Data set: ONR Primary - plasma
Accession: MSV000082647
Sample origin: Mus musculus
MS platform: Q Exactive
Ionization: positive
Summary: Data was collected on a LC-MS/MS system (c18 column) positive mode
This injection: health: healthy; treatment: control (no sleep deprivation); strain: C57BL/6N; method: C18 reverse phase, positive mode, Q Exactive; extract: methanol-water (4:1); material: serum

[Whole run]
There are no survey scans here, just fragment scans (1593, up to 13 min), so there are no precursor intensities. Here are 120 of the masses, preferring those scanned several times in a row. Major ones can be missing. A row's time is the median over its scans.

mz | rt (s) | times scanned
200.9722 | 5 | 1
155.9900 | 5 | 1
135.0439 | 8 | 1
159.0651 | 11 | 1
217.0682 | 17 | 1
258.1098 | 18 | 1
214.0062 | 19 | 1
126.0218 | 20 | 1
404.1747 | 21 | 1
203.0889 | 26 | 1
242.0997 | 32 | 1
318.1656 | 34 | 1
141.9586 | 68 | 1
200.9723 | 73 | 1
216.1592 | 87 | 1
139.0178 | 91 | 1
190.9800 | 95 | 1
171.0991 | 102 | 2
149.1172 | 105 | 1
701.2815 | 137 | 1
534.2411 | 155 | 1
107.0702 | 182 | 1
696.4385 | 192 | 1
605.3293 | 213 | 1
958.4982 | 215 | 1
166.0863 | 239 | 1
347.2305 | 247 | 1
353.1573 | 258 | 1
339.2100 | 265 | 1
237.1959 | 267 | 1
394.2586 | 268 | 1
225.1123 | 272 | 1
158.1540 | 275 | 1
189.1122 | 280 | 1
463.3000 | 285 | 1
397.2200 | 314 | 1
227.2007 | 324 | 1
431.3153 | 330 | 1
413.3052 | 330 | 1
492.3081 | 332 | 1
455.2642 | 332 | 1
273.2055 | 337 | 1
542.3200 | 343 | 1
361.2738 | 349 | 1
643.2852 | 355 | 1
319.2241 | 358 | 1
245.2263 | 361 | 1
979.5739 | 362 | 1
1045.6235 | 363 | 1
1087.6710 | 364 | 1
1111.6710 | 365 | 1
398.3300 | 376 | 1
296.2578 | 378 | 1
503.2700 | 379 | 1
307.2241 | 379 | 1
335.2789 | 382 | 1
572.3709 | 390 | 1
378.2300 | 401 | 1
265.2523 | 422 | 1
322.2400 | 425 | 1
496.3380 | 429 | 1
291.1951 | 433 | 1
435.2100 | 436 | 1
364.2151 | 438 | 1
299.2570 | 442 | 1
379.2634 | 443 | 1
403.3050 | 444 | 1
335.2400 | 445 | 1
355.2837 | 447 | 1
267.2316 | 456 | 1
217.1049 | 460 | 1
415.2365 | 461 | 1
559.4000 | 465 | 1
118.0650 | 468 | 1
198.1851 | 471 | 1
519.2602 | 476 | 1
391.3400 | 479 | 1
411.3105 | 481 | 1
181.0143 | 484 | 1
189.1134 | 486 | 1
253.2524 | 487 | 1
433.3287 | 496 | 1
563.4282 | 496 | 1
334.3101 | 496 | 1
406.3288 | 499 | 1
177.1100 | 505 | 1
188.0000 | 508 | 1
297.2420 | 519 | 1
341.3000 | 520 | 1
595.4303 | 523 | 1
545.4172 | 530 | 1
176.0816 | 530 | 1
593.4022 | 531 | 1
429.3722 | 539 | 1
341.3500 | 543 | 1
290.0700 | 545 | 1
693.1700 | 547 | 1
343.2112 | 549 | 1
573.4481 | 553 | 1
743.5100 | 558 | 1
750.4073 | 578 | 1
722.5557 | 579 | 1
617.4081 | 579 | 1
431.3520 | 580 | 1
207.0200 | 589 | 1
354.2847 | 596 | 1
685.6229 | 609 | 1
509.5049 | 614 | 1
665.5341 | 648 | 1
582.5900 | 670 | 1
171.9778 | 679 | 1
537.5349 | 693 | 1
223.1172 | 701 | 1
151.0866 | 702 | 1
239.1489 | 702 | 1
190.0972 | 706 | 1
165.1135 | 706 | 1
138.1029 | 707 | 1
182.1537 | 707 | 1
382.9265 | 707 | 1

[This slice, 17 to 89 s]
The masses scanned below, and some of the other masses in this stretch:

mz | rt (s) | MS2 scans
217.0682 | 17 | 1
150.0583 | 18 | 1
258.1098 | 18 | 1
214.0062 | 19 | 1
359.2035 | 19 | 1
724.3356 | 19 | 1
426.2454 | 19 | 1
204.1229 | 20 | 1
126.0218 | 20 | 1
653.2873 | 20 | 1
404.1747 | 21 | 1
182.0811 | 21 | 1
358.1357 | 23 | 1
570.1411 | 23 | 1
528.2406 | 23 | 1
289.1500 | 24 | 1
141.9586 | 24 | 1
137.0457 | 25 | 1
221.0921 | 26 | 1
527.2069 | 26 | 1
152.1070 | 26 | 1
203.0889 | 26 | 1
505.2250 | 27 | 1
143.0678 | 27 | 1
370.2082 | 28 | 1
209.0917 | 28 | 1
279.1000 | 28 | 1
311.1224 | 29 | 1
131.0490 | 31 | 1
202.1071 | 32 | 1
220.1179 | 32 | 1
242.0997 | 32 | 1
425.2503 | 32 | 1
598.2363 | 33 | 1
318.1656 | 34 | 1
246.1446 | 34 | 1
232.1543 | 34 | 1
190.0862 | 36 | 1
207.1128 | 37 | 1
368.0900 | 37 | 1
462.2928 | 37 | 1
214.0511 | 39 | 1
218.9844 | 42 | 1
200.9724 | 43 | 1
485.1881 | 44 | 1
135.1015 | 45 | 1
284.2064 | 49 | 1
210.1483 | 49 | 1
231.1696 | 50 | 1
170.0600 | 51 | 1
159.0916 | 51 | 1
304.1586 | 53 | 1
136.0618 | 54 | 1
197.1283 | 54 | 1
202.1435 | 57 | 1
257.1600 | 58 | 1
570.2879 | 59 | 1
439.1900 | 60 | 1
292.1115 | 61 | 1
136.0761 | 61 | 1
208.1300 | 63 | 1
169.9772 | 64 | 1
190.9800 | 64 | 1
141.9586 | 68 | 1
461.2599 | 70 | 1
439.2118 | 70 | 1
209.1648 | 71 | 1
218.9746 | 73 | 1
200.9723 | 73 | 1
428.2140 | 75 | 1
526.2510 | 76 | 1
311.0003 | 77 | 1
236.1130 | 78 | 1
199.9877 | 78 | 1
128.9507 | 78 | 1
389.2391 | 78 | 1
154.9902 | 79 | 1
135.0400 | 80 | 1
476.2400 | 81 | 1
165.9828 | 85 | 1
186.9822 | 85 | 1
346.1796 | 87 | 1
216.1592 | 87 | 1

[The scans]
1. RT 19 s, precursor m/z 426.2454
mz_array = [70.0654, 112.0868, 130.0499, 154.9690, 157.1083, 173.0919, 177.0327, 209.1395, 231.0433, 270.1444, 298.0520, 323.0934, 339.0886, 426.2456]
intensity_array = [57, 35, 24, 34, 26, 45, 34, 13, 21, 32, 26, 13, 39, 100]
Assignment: Best ion formula, uncertain: C18H32N7O5+.
Possible structures for C18H31N7O5 [M+H]+ (probability): NC(N)=NCCCC(N)C(=O)N1CCCC1C(=O)N1CCCC1C(=O)NCC(=O)O 0.32; NC(N)=NCCCC(N)C(=O)N1CCCC1C(=O)NCC(=O)N1CCCC1C(=O)O 0.15; N=C(N)NCCCC(NC(=O)C1CCCN1)C(=O)N1CCCC1C(=O)NCC(=O)O (in silico) 0.03; none of these 0.50

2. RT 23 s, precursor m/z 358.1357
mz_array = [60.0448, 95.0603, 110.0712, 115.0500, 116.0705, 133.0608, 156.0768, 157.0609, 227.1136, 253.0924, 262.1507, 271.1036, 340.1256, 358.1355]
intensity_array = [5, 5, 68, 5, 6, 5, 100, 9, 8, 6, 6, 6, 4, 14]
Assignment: Fragment formulas: 227.1136 C9H15N4O3+, 157.0609 C6H9N2O3+, 156.0768 C6H10N3O2+, 110.0712 C5H8N3+. [M+H]+ of C13H19N5O7; a weak lead is NC(CO)C(=O)NC(CC(=O)O)C(=O)NC(Cc1cnc[nH]1)C(=O)O or something close to it.

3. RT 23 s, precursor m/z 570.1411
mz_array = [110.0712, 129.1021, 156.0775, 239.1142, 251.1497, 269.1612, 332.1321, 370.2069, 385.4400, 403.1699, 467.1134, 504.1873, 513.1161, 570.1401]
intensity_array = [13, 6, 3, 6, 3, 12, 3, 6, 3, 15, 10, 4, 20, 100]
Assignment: Small ions: 129.1021 C6H13N2O+, 110.0712 C5H8N3+. Often a marker: 110.0712 (histidine immonium); isomers are possible. No formula scored well. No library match.

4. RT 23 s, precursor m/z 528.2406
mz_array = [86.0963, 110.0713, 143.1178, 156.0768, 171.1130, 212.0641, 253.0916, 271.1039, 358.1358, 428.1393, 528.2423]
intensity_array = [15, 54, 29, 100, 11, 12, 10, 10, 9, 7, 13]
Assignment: Small ions: 171.1130 C8H15N2O2+, 156.0768 C6H10N3O2+, 143.1178 C7H15N2O+, 110.0713 C5H8N3+, 86.0963 C5H12N+. Often a marker: 110.0713 (histidine immonium); isomers are possible. No formula scored well. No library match.

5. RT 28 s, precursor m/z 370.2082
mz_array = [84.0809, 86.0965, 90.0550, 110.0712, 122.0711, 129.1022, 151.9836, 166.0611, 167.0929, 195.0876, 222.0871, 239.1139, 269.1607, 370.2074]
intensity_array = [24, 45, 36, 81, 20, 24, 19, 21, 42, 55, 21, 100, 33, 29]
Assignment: Fragment formulas: 239.1139 C10H15N4O3+, 195.0876 C8H11N4O2+, 110.0712 C5H8N3+, 86.0965 C5H12N+. Best ion formula, uncertain: C16H28N5O5+.

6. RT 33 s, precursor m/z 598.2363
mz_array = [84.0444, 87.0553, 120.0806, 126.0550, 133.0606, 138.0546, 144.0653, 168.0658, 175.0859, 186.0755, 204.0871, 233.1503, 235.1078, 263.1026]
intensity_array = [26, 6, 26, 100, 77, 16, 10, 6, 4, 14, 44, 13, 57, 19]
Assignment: Small ions: 144.0653 C6H10NO3+, 126.0550 C6H8NO2+, 120.0806 C8H10N+, 87.0553 C3H7N2O+, 84.0444 C4H6NO+. Often a marker: 120.0806 (phenylalanine immonium), 84.0444 (glutamate or glutamine fragment); isomers are possible. No formula scored well. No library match.

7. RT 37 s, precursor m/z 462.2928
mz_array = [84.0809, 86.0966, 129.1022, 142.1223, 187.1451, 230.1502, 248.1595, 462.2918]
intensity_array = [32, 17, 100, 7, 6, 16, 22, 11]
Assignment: Fragment formulas: 248.1595 C10H22N3O4+, 129.1022 C6H13N2O+, 84.0809 C5H10N+. Best ion formula, uncertain: C20H40N5O7+.
Possible structures for C20H39N5O7 [M+H]+ (probability): CC(C)CC(N)C(=O)NC(C(=O)NC(CCCCN)C(=O)NC(C(=O)O)C(C)O)C(C)O (in silico) 0.04; CCC(C)C(N)C(=O)NC(C(=O)NC(CCCCN)C(=O)NC(C(=O)O)C(C)O)C(C)O (in silico) 0.03; CC(C)CC(NC(=O)C(NC(=O)C(NC(=O)C(N)CCCCN)C(C)O)C(C)O)C(=O)O (in silico) 0.03; none of these 0.90

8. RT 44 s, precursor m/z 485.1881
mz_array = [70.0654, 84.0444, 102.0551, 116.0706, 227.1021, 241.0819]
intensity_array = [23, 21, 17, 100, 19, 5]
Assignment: Best ion formula, uncertain: C20H29N4O10+.

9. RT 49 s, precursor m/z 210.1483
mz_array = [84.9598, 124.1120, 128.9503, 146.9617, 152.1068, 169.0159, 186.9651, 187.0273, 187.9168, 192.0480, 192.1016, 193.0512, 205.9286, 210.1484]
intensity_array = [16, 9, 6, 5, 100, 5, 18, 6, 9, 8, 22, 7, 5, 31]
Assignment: Peaks explained: 152.1068 C9H14NO+, 124.1120 C8H14N+. The ion is C12H20NO2+.

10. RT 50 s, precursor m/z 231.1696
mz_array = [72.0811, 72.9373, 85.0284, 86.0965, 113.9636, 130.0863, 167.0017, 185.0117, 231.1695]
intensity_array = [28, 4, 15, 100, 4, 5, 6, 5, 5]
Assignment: [M+H]+ of C11H22N2O3; a weak lead is ValylIsoleucine, CCC(C)C(NC(=O)C(N)C(C)C)C(=O)O or something close to it. Class: Carboxylic acids and derivatives.

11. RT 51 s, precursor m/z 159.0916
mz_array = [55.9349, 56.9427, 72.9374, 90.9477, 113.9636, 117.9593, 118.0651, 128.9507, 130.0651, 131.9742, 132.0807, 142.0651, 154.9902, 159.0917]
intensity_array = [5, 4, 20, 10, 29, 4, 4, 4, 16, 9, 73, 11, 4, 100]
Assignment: Peaks explained: 142.0651 C10H8N+, 132.0807 C9H10N+, 130.0651 C9H8N+. The ion is C10H11N2+.

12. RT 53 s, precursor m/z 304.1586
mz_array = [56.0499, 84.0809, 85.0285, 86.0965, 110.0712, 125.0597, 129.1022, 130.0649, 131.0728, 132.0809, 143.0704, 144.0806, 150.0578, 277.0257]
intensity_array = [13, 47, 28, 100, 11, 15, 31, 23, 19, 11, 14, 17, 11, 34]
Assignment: Small ions: 144.0806 C10H10N+, 130.0649 C9H8N+, 86.0965 C5H12N+, 85.0285 C4H5O2+, 84.0809 C5H10N+. Often a marker: 130.0649 (indole methylene), 86.0965 (leucine or isoleucine immonium), 84.0809 (lysine or pipecolate immonium); isomers are possible. No formula scored well. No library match.

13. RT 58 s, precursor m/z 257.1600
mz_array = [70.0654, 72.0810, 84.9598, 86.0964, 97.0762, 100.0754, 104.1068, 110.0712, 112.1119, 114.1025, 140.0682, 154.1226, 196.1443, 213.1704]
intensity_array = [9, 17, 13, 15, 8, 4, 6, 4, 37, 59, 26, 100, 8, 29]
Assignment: Neutral losses: CO2 to 213.1704. C11H21N4O3+; most likely C11H20N4O3 as [M+H]+. No structure assigned.

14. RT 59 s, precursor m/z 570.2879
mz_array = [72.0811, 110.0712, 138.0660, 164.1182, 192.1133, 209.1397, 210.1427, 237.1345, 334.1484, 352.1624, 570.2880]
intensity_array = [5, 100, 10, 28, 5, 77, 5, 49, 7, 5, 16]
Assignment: Assigned ions: 237.1345 C11H17N4O2+, 209.1397 C10H17N4O+, 192.1133 C10H14N3O+, 164.1182 C9H14N3+, 138.0660 C6H8N3O+, 110.0712 C5H8N3+. C24H40N7O9+; most likely C24H39N7O9 as [M+H]+. No structure assigned.

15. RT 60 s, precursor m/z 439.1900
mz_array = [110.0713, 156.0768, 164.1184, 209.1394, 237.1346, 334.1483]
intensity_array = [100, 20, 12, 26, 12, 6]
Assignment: Small ions: 164.1184 C9H14N3+, 156.0768 C6H10N3O2+, 110.0713 C5H8N3+. Often a marker: 110.0713 (histidine immonium); isomers are possible. No formula scored well. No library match.

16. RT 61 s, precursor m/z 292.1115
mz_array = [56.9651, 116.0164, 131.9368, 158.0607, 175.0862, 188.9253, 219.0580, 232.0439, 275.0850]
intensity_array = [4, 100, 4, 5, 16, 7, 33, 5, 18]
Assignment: Fragments: 219.0580 C11H11N2OS+, 116.0164 C4H6NOS+. Ion C14H18N3O2S+; neutral C14H17N3O2S, RDBE 8; structure open.

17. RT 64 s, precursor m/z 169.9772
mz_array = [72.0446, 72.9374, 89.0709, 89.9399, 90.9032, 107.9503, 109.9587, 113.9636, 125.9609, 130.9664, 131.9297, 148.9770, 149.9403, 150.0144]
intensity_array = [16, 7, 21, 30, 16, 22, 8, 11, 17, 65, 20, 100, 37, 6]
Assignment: Reads as inorganic or metal-containing ion.

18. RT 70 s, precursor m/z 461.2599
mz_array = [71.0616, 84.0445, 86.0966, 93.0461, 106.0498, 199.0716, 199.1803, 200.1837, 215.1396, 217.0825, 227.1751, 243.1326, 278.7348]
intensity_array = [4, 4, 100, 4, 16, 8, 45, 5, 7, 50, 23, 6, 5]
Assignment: C20H37N4O8+; most likely C20H36N4O8 as [M+H]+. No structure assigned.

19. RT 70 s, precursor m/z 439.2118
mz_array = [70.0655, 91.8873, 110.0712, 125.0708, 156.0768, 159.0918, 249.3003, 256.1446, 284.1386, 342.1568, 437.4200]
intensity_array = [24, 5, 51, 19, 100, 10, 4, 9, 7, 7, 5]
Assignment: Small ions: 159.0918 C10H11N2+, 156.0768 C6H10N3O2+, 125.0708 C6H9N2O+, 110.0712 C5H8N3+, 70.0655 C4H8N+. Often a marker: 110.0712 (histidine immonium), 70.0655 (proline immonium); isomers are possible. Ranked ion formulas (unconfirmed): C19H31N6O4S+, score 0.14. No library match.

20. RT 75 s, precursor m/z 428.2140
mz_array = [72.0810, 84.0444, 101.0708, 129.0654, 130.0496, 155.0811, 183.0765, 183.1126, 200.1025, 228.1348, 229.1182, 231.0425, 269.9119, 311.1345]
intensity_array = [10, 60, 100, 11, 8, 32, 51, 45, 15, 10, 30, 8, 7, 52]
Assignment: C18H30N5O7+; most likely C18H29N5O7 as [M+H]+. No structure assigned.
Possible structures for C18H29N5O7 [M+H]+ (probability): CC(NC(=O)C1CCC(=O)N1)C(=O)NC(CCC(N)=O)C(=O)NC(C(=O)O)C(C)C (in silico) 0.15; none of these 0.85

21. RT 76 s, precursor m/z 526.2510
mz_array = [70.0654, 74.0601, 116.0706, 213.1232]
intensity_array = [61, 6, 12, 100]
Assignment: Assigned product ions: 213.1232 C10H17N2O3+, 116.0706 C5H10NO2+, 70.0654 C4H8N+. The ion is C23H36N5O9+.

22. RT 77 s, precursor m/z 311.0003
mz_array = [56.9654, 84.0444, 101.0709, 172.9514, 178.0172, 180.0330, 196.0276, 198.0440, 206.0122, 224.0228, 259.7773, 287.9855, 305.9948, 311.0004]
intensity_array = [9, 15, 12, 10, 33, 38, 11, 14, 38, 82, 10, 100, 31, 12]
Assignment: Small ions: 101.0709 C4H9N2O+, 84.0444 C4H6NO+. No formula scored well. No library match.

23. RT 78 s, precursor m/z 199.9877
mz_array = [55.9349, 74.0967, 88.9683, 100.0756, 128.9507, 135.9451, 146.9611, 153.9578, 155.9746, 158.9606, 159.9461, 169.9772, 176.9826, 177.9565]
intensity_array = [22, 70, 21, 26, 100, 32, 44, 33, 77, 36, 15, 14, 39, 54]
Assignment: Reads as inorganic or metal-containing ion.

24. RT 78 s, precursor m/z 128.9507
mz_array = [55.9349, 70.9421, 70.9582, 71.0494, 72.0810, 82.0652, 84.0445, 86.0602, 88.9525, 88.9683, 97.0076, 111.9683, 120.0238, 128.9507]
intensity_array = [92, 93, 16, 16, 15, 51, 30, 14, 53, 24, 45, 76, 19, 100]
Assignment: Reads as inorganic or metal-containing ion.

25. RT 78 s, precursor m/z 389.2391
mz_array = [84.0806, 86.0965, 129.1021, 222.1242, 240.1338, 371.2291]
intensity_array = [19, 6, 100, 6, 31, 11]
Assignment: Neutral losses: H2O to 371.2291. [M+H]+ of C17H32N4O6; a weak lead is Glu-Lys-Leu, CC(C)CC(NC(=O)C(CCCCN)NC(=O)C(N)CCC(=O)O)C(=O)O or something close to it.
Possible structures for C17H32N4O6 [M+H]+ (probability): Glu-Lys-Leu, CC(C)CC(NC(=O)C(CCCCN)NC(=O)C(N)CCC(=O)O)C(=O)O 0.14; Glu-Lys-Ile, CCC(C)C(NC(=O)C(CCCCN)NC(=O)C(N)CCC(=O)O)C(=O)O 0.05; none of these 0.81

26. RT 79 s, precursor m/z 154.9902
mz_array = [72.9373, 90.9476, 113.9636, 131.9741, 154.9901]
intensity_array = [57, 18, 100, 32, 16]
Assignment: Reads as inorganic or metal-containing ion.

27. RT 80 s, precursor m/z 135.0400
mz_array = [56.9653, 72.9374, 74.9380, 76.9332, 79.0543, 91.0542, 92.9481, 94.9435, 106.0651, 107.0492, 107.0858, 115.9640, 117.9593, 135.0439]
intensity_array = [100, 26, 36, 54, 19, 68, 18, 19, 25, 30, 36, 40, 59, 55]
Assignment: Small ions: 79.0543 C6H7+. No formula scored well. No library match.

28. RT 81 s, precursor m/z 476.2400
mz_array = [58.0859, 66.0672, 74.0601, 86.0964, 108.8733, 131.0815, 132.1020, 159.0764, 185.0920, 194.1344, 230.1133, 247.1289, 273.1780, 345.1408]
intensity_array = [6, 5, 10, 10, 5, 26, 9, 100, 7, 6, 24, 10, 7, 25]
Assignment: Small ions: 159.0764 C6H11N2O3+, 132.1020 C6H14NO2+, 131.0815 C5H11N2O2+, 86.0964 C5H12N+, 74.0601 C3H8NO+. No formula scored well. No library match.

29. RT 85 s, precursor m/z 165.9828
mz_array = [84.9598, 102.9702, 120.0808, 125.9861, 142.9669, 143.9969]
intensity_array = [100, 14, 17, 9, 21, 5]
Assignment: Reads as inorganic or metal-containing ion.

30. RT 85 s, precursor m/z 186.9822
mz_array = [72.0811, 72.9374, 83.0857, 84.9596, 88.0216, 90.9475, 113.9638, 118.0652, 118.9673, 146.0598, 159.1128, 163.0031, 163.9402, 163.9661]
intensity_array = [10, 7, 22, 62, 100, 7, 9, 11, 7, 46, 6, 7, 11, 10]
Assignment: Reads as inorganic or metal-containing ion.

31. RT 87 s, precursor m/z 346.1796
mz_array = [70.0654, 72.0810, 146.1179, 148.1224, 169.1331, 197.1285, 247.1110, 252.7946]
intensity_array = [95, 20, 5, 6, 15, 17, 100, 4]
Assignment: C15H28N3O4S+; most likely C15H27N3O4S as [M+H]+. No structure assigned.
Possible structures for C15H27N3O4S [M+H]+ (probability): Val-Pro-Met, CSCCC(NC(=O)C1CCCN1C(=O)C(N)C(C)C)C(=O)O 0.22; none of these 0.78

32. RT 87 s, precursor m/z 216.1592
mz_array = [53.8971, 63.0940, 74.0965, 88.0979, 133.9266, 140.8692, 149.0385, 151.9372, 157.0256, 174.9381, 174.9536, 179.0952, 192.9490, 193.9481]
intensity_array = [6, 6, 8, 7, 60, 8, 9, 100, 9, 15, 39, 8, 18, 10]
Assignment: Reads as inorganic or metal-containing ion.

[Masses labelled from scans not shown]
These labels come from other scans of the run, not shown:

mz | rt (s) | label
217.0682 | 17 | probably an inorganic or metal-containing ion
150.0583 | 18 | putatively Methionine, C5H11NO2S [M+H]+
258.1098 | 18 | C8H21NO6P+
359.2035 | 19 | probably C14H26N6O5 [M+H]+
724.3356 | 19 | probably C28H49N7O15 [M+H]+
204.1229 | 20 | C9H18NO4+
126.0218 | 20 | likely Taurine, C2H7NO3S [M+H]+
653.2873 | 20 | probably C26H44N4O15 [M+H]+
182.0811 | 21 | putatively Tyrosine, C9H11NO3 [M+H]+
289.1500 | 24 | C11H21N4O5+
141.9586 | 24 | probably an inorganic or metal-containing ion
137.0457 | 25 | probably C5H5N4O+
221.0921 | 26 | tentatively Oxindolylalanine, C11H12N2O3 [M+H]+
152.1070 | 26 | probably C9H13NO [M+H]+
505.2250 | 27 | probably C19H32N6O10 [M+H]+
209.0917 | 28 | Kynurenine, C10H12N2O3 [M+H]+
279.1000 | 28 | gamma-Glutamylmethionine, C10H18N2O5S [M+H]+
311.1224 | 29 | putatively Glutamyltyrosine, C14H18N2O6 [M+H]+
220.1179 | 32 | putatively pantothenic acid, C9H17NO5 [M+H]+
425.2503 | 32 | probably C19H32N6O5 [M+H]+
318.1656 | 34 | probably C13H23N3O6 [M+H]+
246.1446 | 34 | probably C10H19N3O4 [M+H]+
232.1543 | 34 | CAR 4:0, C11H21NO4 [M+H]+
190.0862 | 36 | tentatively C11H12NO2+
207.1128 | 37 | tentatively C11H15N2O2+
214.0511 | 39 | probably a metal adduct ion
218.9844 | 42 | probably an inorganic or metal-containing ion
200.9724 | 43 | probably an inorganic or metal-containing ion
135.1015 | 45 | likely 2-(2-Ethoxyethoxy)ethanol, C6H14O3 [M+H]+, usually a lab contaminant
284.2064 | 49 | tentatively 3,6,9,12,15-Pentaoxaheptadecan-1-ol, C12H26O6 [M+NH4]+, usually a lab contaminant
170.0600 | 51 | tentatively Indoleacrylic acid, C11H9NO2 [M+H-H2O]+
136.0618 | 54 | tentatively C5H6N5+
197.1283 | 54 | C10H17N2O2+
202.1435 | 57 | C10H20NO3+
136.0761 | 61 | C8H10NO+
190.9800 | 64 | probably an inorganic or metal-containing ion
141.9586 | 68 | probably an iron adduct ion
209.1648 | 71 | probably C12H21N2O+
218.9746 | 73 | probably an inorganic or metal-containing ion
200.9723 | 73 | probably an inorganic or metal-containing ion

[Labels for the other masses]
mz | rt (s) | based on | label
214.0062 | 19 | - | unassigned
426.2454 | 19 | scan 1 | tentatively C18H32N7O5+
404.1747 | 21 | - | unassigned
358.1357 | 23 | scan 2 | tentatively NC(CO)C(=O)NC(CC(=O)O)C(=O)NC(Cc1cnc[nH]1)C(=O)O or an isomer, C13H19N5O7 [M+H]+
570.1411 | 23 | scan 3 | unassigned
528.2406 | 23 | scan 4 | unassigned
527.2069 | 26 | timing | probably [M+Na]+ of the molecule that gives 505.2250 (C19H32N6O10)
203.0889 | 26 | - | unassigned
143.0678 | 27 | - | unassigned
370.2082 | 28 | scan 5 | tentatively C16H28N5O5+
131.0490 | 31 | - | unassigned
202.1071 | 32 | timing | probably [M+H-H2O]+ of the molecule that gives 220.1179 (putatively pantothenic acid)
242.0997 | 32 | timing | probably [M+Na]+ of the molecule that gives 220.1179 (putatively pantothenic acid)
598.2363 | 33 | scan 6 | unassigned
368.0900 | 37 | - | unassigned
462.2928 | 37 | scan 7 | tentatively C20H40N5O7+
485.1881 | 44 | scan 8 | tentatively C20H29N4O10+
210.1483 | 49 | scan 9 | C12H20NO2+
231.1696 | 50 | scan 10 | tentatively ValylIsoleucine or an isomer, C11H22N2O3 [M+H]+
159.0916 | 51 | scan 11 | C10H11N2+
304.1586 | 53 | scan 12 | unassigned
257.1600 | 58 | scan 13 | probably C11H20N4O3 [M+H]+
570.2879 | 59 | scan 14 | probably C24H39N7O9 [M+H]+
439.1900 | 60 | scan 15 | unassigned
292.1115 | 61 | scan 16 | C14H18N3O2S+
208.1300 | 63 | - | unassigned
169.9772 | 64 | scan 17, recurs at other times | probably an inorganic or metal-containing ion (perhaps background, or a peak's tail)
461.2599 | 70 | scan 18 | probably C20H36N4O8 [M+H]+
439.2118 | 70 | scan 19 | unassigned
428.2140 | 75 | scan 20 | probably C18H29N5O7 [M+H]+
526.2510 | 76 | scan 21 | C23H36N5O9+
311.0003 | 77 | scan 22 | unassigned
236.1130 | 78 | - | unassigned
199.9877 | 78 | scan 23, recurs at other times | probably an inorganic or metal-containing ion (perhaps background, or a peak's tail)
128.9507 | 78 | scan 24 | probably an inorganic or metal-containing ion
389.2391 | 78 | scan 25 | tentatively Glu-Lys-Leu or an isomer, C17H32N4O6 [M+H]+
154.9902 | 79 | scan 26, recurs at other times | probably an inorganic or metal-containing ion (perhaps background, or a peak's tail)
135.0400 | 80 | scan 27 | unassigned
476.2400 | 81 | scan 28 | unassigned
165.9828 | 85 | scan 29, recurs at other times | probably an inorganic or metal-containing ion (perhaps background, or a peak's tail)
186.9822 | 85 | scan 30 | probably an inorganic or metal-containing ion
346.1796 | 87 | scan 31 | probably C15H27N3O4S [M+H]+
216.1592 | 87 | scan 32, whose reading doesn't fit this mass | unassigned

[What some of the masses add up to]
- At 27 s, 2 masses probably come from one molecule, C19H32N6O10: 505.2250 [M+H]+ and 527.2069 [M+Na]+.
- At 32 s, 3 masses probably come from one molecule, putatively pantothenic acid (C9H17NO5): 220.1179 [M+H]+, 242.0997 [M+Na]+ and 202.1071 [M+H-H2O]+.